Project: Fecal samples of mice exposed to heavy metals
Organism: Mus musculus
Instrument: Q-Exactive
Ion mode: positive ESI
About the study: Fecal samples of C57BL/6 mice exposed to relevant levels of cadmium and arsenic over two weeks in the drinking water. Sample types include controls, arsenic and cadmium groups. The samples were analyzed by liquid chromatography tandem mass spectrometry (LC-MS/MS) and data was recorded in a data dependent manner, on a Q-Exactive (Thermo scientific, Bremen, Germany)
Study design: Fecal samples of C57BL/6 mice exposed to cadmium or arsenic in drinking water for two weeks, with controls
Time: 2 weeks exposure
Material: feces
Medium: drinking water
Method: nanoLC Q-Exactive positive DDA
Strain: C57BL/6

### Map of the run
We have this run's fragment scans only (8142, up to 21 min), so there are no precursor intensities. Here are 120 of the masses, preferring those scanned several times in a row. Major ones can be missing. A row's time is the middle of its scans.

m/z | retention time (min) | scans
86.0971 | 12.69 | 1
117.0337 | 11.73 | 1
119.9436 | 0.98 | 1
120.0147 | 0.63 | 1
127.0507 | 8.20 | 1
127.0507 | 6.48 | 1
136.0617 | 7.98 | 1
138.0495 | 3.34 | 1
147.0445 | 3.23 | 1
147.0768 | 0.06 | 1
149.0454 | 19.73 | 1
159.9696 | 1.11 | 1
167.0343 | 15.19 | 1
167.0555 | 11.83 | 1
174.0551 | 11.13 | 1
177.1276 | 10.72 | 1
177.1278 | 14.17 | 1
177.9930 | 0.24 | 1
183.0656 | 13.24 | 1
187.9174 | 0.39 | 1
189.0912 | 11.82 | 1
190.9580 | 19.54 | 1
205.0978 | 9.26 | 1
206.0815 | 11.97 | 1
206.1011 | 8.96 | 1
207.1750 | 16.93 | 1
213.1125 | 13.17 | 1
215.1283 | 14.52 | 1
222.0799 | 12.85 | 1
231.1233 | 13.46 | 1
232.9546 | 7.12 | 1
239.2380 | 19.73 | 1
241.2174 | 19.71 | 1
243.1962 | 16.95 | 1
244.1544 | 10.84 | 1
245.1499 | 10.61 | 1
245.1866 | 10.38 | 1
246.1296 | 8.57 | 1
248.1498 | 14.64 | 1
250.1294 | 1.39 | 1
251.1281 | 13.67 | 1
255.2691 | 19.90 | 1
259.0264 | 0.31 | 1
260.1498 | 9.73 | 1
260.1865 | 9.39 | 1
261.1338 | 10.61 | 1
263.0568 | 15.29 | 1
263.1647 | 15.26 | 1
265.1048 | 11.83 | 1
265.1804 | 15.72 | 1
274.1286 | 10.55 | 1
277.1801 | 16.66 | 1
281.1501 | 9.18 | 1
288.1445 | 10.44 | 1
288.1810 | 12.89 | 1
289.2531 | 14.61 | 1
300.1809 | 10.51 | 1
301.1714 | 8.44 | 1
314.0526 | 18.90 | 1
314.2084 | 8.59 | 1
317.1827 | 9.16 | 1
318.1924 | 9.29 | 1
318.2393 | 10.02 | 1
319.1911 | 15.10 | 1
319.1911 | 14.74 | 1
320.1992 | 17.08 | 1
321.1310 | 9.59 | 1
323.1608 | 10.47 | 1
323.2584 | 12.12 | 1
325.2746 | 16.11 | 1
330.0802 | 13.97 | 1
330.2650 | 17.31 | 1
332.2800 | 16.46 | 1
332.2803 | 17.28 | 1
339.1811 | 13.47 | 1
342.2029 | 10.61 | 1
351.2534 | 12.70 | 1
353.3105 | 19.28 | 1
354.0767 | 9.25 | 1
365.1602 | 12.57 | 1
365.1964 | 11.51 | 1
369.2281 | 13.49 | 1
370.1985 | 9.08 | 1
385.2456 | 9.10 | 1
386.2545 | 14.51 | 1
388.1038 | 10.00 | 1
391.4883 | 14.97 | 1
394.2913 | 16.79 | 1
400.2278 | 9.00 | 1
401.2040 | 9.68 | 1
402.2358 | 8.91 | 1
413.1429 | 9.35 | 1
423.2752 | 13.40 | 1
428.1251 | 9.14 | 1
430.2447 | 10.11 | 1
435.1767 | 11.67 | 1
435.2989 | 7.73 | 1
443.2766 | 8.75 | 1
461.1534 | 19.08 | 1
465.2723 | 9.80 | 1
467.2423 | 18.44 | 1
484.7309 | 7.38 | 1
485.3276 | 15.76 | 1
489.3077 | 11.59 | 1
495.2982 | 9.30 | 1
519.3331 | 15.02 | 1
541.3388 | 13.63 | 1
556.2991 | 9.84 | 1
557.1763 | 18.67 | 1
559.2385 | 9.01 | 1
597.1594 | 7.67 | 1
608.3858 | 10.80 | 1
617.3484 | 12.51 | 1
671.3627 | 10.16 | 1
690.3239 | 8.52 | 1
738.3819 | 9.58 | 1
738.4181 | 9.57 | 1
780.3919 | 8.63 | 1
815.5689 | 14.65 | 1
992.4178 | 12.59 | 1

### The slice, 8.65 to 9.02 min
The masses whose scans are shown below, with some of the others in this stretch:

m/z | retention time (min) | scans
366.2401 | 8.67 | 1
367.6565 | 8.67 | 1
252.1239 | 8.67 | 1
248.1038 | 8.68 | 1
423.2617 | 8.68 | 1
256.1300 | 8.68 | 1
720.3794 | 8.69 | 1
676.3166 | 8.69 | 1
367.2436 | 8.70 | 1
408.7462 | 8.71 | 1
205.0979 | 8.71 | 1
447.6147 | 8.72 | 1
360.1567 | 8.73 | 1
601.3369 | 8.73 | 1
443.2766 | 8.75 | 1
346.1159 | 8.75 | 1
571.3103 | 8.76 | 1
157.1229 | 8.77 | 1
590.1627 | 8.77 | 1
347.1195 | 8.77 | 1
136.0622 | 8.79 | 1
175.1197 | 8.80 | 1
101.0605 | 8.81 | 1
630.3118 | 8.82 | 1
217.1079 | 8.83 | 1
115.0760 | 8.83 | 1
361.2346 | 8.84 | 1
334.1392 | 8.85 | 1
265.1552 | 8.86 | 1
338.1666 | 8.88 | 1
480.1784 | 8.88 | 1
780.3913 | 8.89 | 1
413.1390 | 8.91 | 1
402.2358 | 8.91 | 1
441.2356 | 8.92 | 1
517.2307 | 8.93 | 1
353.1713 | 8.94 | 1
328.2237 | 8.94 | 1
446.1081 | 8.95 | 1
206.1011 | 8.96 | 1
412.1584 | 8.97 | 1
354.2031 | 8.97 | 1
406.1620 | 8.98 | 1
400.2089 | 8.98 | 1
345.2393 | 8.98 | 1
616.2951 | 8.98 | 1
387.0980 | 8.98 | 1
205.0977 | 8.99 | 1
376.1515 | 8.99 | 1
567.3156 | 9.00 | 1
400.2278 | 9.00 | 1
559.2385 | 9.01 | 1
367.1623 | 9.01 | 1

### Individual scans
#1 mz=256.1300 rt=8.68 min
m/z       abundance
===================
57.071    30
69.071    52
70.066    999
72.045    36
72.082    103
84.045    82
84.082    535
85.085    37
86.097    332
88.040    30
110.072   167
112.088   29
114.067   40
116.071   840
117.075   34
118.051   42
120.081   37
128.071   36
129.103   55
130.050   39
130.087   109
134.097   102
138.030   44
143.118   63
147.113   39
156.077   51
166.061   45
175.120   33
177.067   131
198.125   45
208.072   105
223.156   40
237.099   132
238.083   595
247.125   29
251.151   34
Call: Best ion formula, uncertain: C11H18N3O4+. Possibly formed in the source.
Fragment ions: 208.072 C9H10N3O3+ | 198.125 C9H16N3O2+ (loss of C2H2O2) | 177.067 C9H9N2O2+ | 166.061 C7H8N3O2+ (loss of C4H10O2) | 156.077 C6H10N3O2+ | 143.118 C7H15N2O+ | 138.030 C5H4N3O2+ | 134.097 C9H12N+ | 130.087 C6H12NO2+ | 129.103 C6H13N2O+ | 118.051 C4H8NO3+ | 116.071 C5H10NO2+ | 110.072 C5H8N3+ | 86.097 C5H12N+ | 84.082 C5H10N+ | 84.045 C4H6NO+ | 72.082 C4H10N+ | 70.066 C4H8N+ | 69.071 C5H9+

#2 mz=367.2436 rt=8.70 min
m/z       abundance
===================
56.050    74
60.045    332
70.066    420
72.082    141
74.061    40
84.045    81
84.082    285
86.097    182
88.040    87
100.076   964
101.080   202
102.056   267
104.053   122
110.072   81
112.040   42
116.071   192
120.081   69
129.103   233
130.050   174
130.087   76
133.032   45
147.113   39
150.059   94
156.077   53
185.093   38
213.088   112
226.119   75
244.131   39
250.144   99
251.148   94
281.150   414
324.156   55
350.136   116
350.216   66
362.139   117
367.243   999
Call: Best ion formula, uncertain: C19H32N3O4+. The selected precursor is its M+1 isotope peak.

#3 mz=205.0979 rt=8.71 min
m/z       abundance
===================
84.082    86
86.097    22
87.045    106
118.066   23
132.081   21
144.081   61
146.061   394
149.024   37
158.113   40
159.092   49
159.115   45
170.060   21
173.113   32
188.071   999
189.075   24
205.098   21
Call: Level 2: Tryptophan | C11H12N2O2 | [M+H]+ | NC(Cc1c[nH]c2ccccc12)C(=O)O The spectrum does not separate it from O=C(O)CNCc1c[nH]c2ccccc12.
Fragment ions: 205.098 C11H13N2O2+ precursor | 188.071 C11H10NO2+ (loss of NH3) | 170.060 C11H8NO+ (loss of H2O + NH3) | 159.092 C10H11N2+ (loss of CH2O2) | 146.061 C9H8NO+ (loss of C2H5NO) | 144.081 C10H10N+ (loss of CH3NO2) | 132.081 C9H10N+ (loss of C2H3NO2) | 118.066 C8H8N+ (loss of C3H5NO2)

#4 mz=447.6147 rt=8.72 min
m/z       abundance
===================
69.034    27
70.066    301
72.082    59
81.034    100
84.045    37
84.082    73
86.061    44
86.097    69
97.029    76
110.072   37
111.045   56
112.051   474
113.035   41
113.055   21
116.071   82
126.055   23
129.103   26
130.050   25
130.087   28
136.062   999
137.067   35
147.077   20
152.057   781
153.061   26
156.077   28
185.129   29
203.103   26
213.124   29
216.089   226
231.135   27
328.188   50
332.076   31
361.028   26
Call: By mass alone: 116.071 C5H10NO2+, 112.051 C4H6N3O+, 111.045 C6H7O2+, 97.029 C5H5O2+, 86.097 C5H12N+, 84.082 C5H10N+, 81.034 C5H5O+, 72.082 C4H10N+, 70.066 C4H8N+. Formula: undetermined. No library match.

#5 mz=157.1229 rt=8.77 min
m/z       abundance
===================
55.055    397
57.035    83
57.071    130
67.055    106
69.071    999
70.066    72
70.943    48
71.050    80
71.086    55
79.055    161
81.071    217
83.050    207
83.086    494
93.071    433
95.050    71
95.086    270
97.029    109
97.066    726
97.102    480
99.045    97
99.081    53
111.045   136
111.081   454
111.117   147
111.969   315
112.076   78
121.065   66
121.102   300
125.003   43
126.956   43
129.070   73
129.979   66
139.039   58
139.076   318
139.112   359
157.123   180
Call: C9H17O2+; most likely C9H16O2 as [M+H]+. No structure assigned.
Fragment ions: 157.123 C9H17O2+ precursor | 139.112 C9H15O+ (loss of H2O) | 121.102 C9H13+ (loss of 2 H2O) | 111.117 C8H15+ (loss of CH2O2) | 111.081 C7H11O+ (loss of C2H6O) | 99.081 C6H11O+ (loss of C3H6O) | 99.045 C5H7O2+ (loss of C4H10) | 97.102 C7H13+ (loss of C2H4O2) | 97.066 C6H9O+ (loss of C3H8O) | 95.086 C7H11+ (loss of C2H6O2) | 95.050 C6H7O+ | 93.071 C7H9+ | 83.086 C6H11+ (loss of C3H6O2) | 83.050 C5H7O+ (loss of C4H10O) | 81.071 C6H9+ (loss of C3H8O2) | 79.055 C6H7+ | 71.086 C5H11+ (loss of C4H6O2) | 71.050 C4H7O+ (loss of C5H10O) | 69.071 C5H9+ (loss of C4H8O2) | 67.055 C5H7+ (loss of C4H10O2) | 57.071 C4H9+ | 57.035 C3H5O+ | 55.055 C4H7+

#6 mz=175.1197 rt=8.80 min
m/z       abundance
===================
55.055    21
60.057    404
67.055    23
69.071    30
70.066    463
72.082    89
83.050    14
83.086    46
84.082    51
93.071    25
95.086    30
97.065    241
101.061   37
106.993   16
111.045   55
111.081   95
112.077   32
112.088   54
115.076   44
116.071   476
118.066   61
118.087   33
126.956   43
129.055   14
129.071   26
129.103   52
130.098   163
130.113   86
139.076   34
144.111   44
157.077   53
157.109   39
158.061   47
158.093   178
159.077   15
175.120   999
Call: Tentative: Arginine (C6H14N4O2, [M+H]+), N=C(N)NCCCC(N)C(=O)O, or a close isomer.
Fragment ions: 175.120 C6H15N4O2+ precursor | 158.093 C6H12N3O2+ (loss of NH3) | 157.109 C6H13N4O+ (loss of H2O) | 130.098 C5H12N3O+ (loss of CH3NO) | 116.071 C5H10NO2+ (loss of CH5N3) | 112.088 C5H10N3+ (loss of CH5NO2) | 72.082 C4H10N+ | 70.066 C4H8N+

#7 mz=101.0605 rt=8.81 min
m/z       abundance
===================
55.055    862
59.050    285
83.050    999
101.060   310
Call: C5H9O2+; most likely C5H8O2 as [M+H]+. No structure assigned. Class: Lactones.
Chance of each structure for C5H8O2 [M+H]+: 0.47 5-valerolactone, O=C1CCCCO1 | 0.09 pent-2-enoic acid, CCC=CC(=O)O | 0.05 4-ethyloxetan-2-one, CCC1CC(=O)O1 | 0.39 something else
Fragment ions: 101.060 C5H9O2+ precursor | 83.050 C5H7O+ (loss of H2O) | 59.050 C3H7O+ (loss of C2H2O) | 55.055 C4H7+ (loss of CH2O2)

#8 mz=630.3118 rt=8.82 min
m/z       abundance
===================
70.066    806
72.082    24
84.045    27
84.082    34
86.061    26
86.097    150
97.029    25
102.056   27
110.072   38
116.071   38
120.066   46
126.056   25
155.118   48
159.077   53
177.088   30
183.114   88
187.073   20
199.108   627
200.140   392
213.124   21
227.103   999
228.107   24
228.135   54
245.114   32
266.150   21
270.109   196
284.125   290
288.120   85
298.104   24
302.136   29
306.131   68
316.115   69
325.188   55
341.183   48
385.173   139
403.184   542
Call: C26H44N7O11+; most likely C26H43N7O11 as [M+H]+. No structure assigned.
Fragment ions: 403.184 C16H27N4O8+ | 288.120 C11H18N3O6+ | 284.125 C12H18N3O5+ | 270.109 C11H16N3O5+ | 228.135 C10H18N3O3+ | 227.103 C10H15N2O4+ | 200.140 C9H18N3O2+ | 199.108 C9H15N2O3+ | 183.114 C9H15N2O2+ | 159.077 C6H11N2O3+ | 155.118 C8H15N2O+ | 120.066 C4H10NO3+ | 86.097 C5H12N+ | 70.066 C4H8N+

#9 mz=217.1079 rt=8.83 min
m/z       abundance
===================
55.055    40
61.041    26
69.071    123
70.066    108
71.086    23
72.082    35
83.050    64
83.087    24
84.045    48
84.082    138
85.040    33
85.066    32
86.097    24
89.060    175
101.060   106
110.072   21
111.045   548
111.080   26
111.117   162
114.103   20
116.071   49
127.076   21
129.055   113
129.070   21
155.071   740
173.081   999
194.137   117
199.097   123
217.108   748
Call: Level 4: C10H16O5 | [M+H]+.
Fragment ions: 217.108 C10H17O5+ precursor | 199.097 C10H15O4+ (loss of H2O) | 173.081 C8H13O4+ (loss of C2H4O) | 155.071 C8H11O3+ (loss of C2H6O2) | 129.055 C6H9O3+ (loss of C4H8O2) | 111.117 C8H15+ | 111.045 C6H7O2+ | 101.060 C5H9O2+ | 89.060 C4H9O2+ | 83.050 C5H7O+ | 69.071 C5H9+ | 55.055 C4H7+

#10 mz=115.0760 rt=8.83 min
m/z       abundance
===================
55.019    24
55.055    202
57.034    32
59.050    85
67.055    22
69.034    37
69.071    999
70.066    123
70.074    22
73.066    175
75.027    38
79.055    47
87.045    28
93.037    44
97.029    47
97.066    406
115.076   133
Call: Precursor loses H2O to 97.066, C2H2O to 73.066, CH2O2 to 69.071, C2H4O2 to 55.055. By mass alone: 97.066 C6H9O+, 73.066 C4H9O+, 70.066 C4H8N+, 69.071 C5H9+, 59.050 C3H7O+, 55.055 C4H7+. Formula: undetermined. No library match.

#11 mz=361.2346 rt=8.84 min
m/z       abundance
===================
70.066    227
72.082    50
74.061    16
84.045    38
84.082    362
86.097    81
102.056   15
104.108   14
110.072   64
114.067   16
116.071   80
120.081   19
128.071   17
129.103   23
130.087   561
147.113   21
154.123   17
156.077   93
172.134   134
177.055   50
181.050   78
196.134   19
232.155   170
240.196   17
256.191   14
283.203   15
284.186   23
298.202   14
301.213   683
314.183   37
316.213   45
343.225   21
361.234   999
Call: C17H33N2O6+; most likely C17H32N2O6 as [M+H]+. No structure assigned.
Fragment ions: 361.234 C17H33N2O6+ precursor | 316.213 C16H30NO5+ (loss of CH3NO) | 301.213 C15H29N2O4+ (loss of C2H4O2) | 232.155 C11H22NO4+ | 181.050 C9H9O4+ | 177.055 C10H9O3+ | 172.134 C9H18NO2+ | 130.087 C6H12NO2+ | 116.071 C5H10NO2+ | 86.097 C5H12N+ | 84.082 C5H10N+ | 84.045 C4H6NO+ | 72.082 C4H10N+ | 70.066 C4H8N+

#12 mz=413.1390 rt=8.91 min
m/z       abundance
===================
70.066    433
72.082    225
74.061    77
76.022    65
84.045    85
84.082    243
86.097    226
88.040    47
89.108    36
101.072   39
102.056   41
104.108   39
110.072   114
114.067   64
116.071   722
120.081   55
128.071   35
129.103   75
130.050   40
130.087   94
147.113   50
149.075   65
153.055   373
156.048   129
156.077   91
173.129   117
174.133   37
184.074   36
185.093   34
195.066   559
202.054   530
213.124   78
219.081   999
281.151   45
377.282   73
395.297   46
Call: By mass alone: 156.077 C6H10N3O2+, 147.113 C6H15N2O2+, 130.087 C6H12NO2+, 120.081 C8H10N+, 116.071 C5H10NO2+, 114.067 C4H8N3O+, 110.072 C5H8N3+, 86.097 C5H12N+, 84.082 C5H10N+, 84.045 C4H6NO+, 74.061 C3H8NO+, 72.082 C4H10N+, 70.066 C4H8N+. Ranked ion formulas (unconfirmed): C18H25N2O7S+ 0.36. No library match.

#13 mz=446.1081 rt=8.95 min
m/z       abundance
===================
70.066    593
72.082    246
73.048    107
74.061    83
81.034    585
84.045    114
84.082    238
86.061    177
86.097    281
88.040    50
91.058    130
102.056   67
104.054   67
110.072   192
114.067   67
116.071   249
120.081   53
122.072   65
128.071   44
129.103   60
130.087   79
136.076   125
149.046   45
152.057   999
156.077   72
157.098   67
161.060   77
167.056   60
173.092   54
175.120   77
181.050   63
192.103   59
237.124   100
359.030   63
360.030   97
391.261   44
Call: By mass alone: 173.092 C7H13N2O3+, 156.077 C6H10N3O2+, 136.076 C8H10NO+, 130.087 C6H12NO2+, 129.103 C6H13N2O+, 122.072 C6H8N3+, 120.081 C8H10N+, 116.071 C5H10NO2+, 110.072 C5H8N3+, 102.056 C4H8NO2+, 88.040 C3H6NO2+, 86.097 C5H12N+, 86.061 C4H8NO+, 84.082 C5H10N+, 84.045 C4H6NO+, 81.034 C5H5O+, 74.061 C3H8NO+, 72.082 C4H10N+, 70.066 C4H8N+. Formula: undetermined. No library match.

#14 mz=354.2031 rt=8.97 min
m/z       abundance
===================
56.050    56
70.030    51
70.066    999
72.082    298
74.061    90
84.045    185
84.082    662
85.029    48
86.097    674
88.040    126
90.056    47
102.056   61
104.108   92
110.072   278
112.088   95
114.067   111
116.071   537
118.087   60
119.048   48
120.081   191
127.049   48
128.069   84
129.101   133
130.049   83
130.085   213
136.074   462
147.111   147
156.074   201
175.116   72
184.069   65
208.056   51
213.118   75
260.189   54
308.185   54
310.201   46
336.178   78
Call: Best ion formula, uncertain: C17H28N3O5+. The call may need more than this one scan.
Fragment ions: 120.081 C8H10N+ | 118.087 C5H12NO2+ | 116.071 C5H10NO2+ | 114.067 C4H8N3O+ | 112.088 C5H10N3+ | 110.072 C5H8N3+ | 104.108 C5H14NO+ | 102.056 C4H8NO2+ | 90.056 C3H8NO2+ | 88.040 C3H6NO2+ | 86.097 C5H12N+ | 85.029 C4H5O2+ | 84.082 C5H10N+ | 84.045 C4H6NO+ | 74.061 C3H8NO+ | 72.082 C4H10N+ | 70.066 C4H8N+ | 70.030 C3H4NO+ | 56.050 C3H6N+

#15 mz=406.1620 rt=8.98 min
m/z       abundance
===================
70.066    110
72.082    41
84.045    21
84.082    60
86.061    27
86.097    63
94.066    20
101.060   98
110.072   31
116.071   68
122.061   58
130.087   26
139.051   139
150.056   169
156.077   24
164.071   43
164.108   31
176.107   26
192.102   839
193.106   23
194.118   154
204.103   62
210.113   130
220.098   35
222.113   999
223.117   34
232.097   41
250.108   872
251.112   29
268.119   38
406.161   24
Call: Ranked ion formulas (unconfirmed): C19H24N3O7+ 0.62. Top candidate: [M+H]+ of C19H23N3O7. If C19H24N3O7+: fragments: 250.108 C13H16NO4+, 232.097 C13H14NO3+, 222.113 C12H16NO3+, 210.113 C11H16NO3+, 204.103 C12H14NO2+, 194.118 C11H16NO2+, 192.102 C11H14NO2+, 164.071 C9H10NO2+, 150.056 C8H8NO2+, 139.051 C6H7N2O2+, 122.061 C7H8NO+, 116.071 C5H10NO2+, 101.060 C5H9O2+, 86.097 C5H12N+, 84.082 C5H10N+, 72.082 C4H10N+, 70.066 C4H8N+. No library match.

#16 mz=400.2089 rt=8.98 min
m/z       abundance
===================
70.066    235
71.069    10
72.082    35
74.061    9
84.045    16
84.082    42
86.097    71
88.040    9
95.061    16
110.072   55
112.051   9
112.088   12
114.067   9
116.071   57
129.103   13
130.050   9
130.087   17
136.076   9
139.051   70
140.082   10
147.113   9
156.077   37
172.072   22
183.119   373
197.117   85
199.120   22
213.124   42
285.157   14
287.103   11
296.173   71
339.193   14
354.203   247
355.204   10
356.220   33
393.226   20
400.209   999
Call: Best ion formula, uncertain: C18H30N3O7+. This ion alone may not settle the call.
Fragment ions: 400.209 C18H30N3O7+ precursor | 356.220 C17H30N3O5+ (loss of CO2) | 354.203 C17H28N3O5+ (loss of CH2O2) | 296.173 C12H26NO7+ | 213.124 C10H17N2O3+ | 197.117 C9H15N3O2+• | 172.072 C6H10N3O3+ | 156.077 C6H10N3O2+ | 139.051 C6H7N2O2+ | 130.087 C6H12NO2+ | 116.071 C5H10NO2+ | 110.072 C5H8N3+ | 95.061 C5H7N2+ | 86.097 C5H12N+ | 84.082 C5H10N+ | 84.045 C4H6NO+ | 72.082 C4H10N+ | 70.066 C4H8N+

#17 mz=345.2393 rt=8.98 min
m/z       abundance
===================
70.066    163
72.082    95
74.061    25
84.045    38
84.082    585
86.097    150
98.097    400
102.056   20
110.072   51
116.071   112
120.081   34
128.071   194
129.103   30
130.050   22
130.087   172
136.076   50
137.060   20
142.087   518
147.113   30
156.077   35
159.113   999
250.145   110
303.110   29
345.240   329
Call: C17H33N2O5+; most likely C17H32N2O5 as [M+H]+. No structure assigned. A better scan would help confirm this.
Fragment ions: 345.240 C17H33N2O5+ precursor | 250.145 C14H20NO3+ | 159.113 C7H15N2O2+ | 142.087 C7H12NO2+ | 136.076 C8H10NO+ | 130.087 C6H12NO2+ | 128.071 C6H10NO2+ | 116.071 C5H10NO2+ | 98.097 C6H12N+ | 86.097 C5H12N+ | 84.082 C5H10N+ | 72.082 C4H10N+ | 70.066 C4H8N+

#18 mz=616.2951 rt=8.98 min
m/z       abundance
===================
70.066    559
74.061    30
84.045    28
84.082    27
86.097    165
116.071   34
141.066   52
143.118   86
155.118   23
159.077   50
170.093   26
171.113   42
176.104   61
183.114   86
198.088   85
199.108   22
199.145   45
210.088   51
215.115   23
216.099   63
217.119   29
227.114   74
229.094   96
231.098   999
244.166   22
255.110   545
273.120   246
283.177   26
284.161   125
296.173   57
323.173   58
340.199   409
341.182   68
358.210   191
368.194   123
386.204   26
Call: By mass alone: 159.077 C6H11N2O3+, 141.066 C6H9N2O2+, 86.097 C5H12N+, 70.066 C4H8N+. Formula: undetermined. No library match.

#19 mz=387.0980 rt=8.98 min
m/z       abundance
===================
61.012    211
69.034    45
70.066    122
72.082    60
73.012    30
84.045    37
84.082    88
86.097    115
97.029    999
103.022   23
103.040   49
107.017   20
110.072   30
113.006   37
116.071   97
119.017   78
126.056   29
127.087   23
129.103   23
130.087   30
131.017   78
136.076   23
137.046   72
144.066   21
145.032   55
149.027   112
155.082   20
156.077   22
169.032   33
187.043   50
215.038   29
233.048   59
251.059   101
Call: By mass alone: 116.071 C5H10NO2+, 97.029 C5H5O2+, 86.097 C5H12N+, 84.082 C5H10N+, 72.082 C4H10N+, 70.066 C4H8N+. Ranked ion formulas (unconfirmed): C14H19N4O7S+ 0.39. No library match.

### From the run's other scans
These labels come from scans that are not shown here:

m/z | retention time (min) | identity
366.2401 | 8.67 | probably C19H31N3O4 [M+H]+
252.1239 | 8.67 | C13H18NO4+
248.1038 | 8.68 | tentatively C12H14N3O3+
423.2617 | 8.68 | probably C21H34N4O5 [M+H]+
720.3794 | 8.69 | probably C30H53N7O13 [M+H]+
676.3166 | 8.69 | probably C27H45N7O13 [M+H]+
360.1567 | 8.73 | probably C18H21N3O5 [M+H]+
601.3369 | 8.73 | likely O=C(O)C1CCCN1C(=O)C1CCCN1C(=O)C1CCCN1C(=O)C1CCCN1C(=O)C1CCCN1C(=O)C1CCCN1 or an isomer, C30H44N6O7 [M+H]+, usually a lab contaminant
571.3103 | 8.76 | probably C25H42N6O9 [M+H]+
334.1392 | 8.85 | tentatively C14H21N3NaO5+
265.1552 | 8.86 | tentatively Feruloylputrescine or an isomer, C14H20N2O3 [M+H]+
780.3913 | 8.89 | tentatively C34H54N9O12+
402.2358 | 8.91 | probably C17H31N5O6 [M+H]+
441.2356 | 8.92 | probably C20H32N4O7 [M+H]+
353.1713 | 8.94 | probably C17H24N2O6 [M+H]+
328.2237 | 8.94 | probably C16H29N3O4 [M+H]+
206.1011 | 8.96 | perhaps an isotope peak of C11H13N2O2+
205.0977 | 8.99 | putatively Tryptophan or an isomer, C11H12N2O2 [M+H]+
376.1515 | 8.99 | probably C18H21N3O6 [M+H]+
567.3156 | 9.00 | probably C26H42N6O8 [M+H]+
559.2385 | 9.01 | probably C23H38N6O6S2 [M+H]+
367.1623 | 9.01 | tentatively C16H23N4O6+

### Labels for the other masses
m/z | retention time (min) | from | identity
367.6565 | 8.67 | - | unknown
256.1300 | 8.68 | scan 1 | tentatively C11H18N3O4+
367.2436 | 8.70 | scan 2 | perhaps an isotope peak of C19H32N3O4+
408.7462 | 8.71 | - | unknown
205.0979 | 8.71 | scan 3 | putatively Tryptophan or an isomer, C11H12N2O2 [M+H]+
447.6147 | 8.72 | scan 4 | unknown
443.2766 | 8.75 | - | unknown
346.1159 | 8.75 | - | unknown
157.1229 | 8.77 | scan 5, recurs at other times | probably C9H16O2 [M+H]+ (perhaps background, or a peak's tail)
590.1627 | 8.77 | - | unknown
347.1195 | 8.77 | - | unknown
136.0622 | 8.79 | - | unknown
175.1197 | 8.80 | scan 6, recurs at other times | tentatively Arginine or an isomer, C6H14N4O2 [M+H]+ (perhaps background, or a peak's tail)
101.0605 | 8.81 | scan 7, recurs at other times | probably C5H8O2 [M+H]+ (perhaps background, or a peak's tail)
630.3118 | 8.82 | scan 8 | probably C26H43N7O11 [M+H]+
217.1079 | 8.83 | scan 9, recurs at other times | probably C10H16O5 [M+H]+ (perhaps background, or a peak's tail)
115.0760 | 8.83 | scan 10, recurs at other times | unknown (perhaps background, or a peak's tail)
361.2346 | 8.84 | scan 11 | probably C17H32N2O6 [M+H]+
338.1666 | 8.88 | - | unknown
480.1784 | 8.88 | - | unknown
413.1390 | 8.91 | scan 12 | unknown
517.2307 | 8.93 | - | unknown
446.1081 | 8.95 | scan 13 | unknown
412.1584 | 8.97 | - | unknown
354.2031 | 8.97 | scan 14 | tentatively C17H28N3O5+
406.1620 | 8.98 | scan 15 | unknown
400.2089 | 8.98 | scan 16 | tentatively C18H30N3O7+
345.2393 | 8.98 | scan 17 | probably C17H32N2O5 [M+H]+
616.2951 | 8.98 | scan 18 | unknown
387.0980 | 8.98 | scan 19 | unknown
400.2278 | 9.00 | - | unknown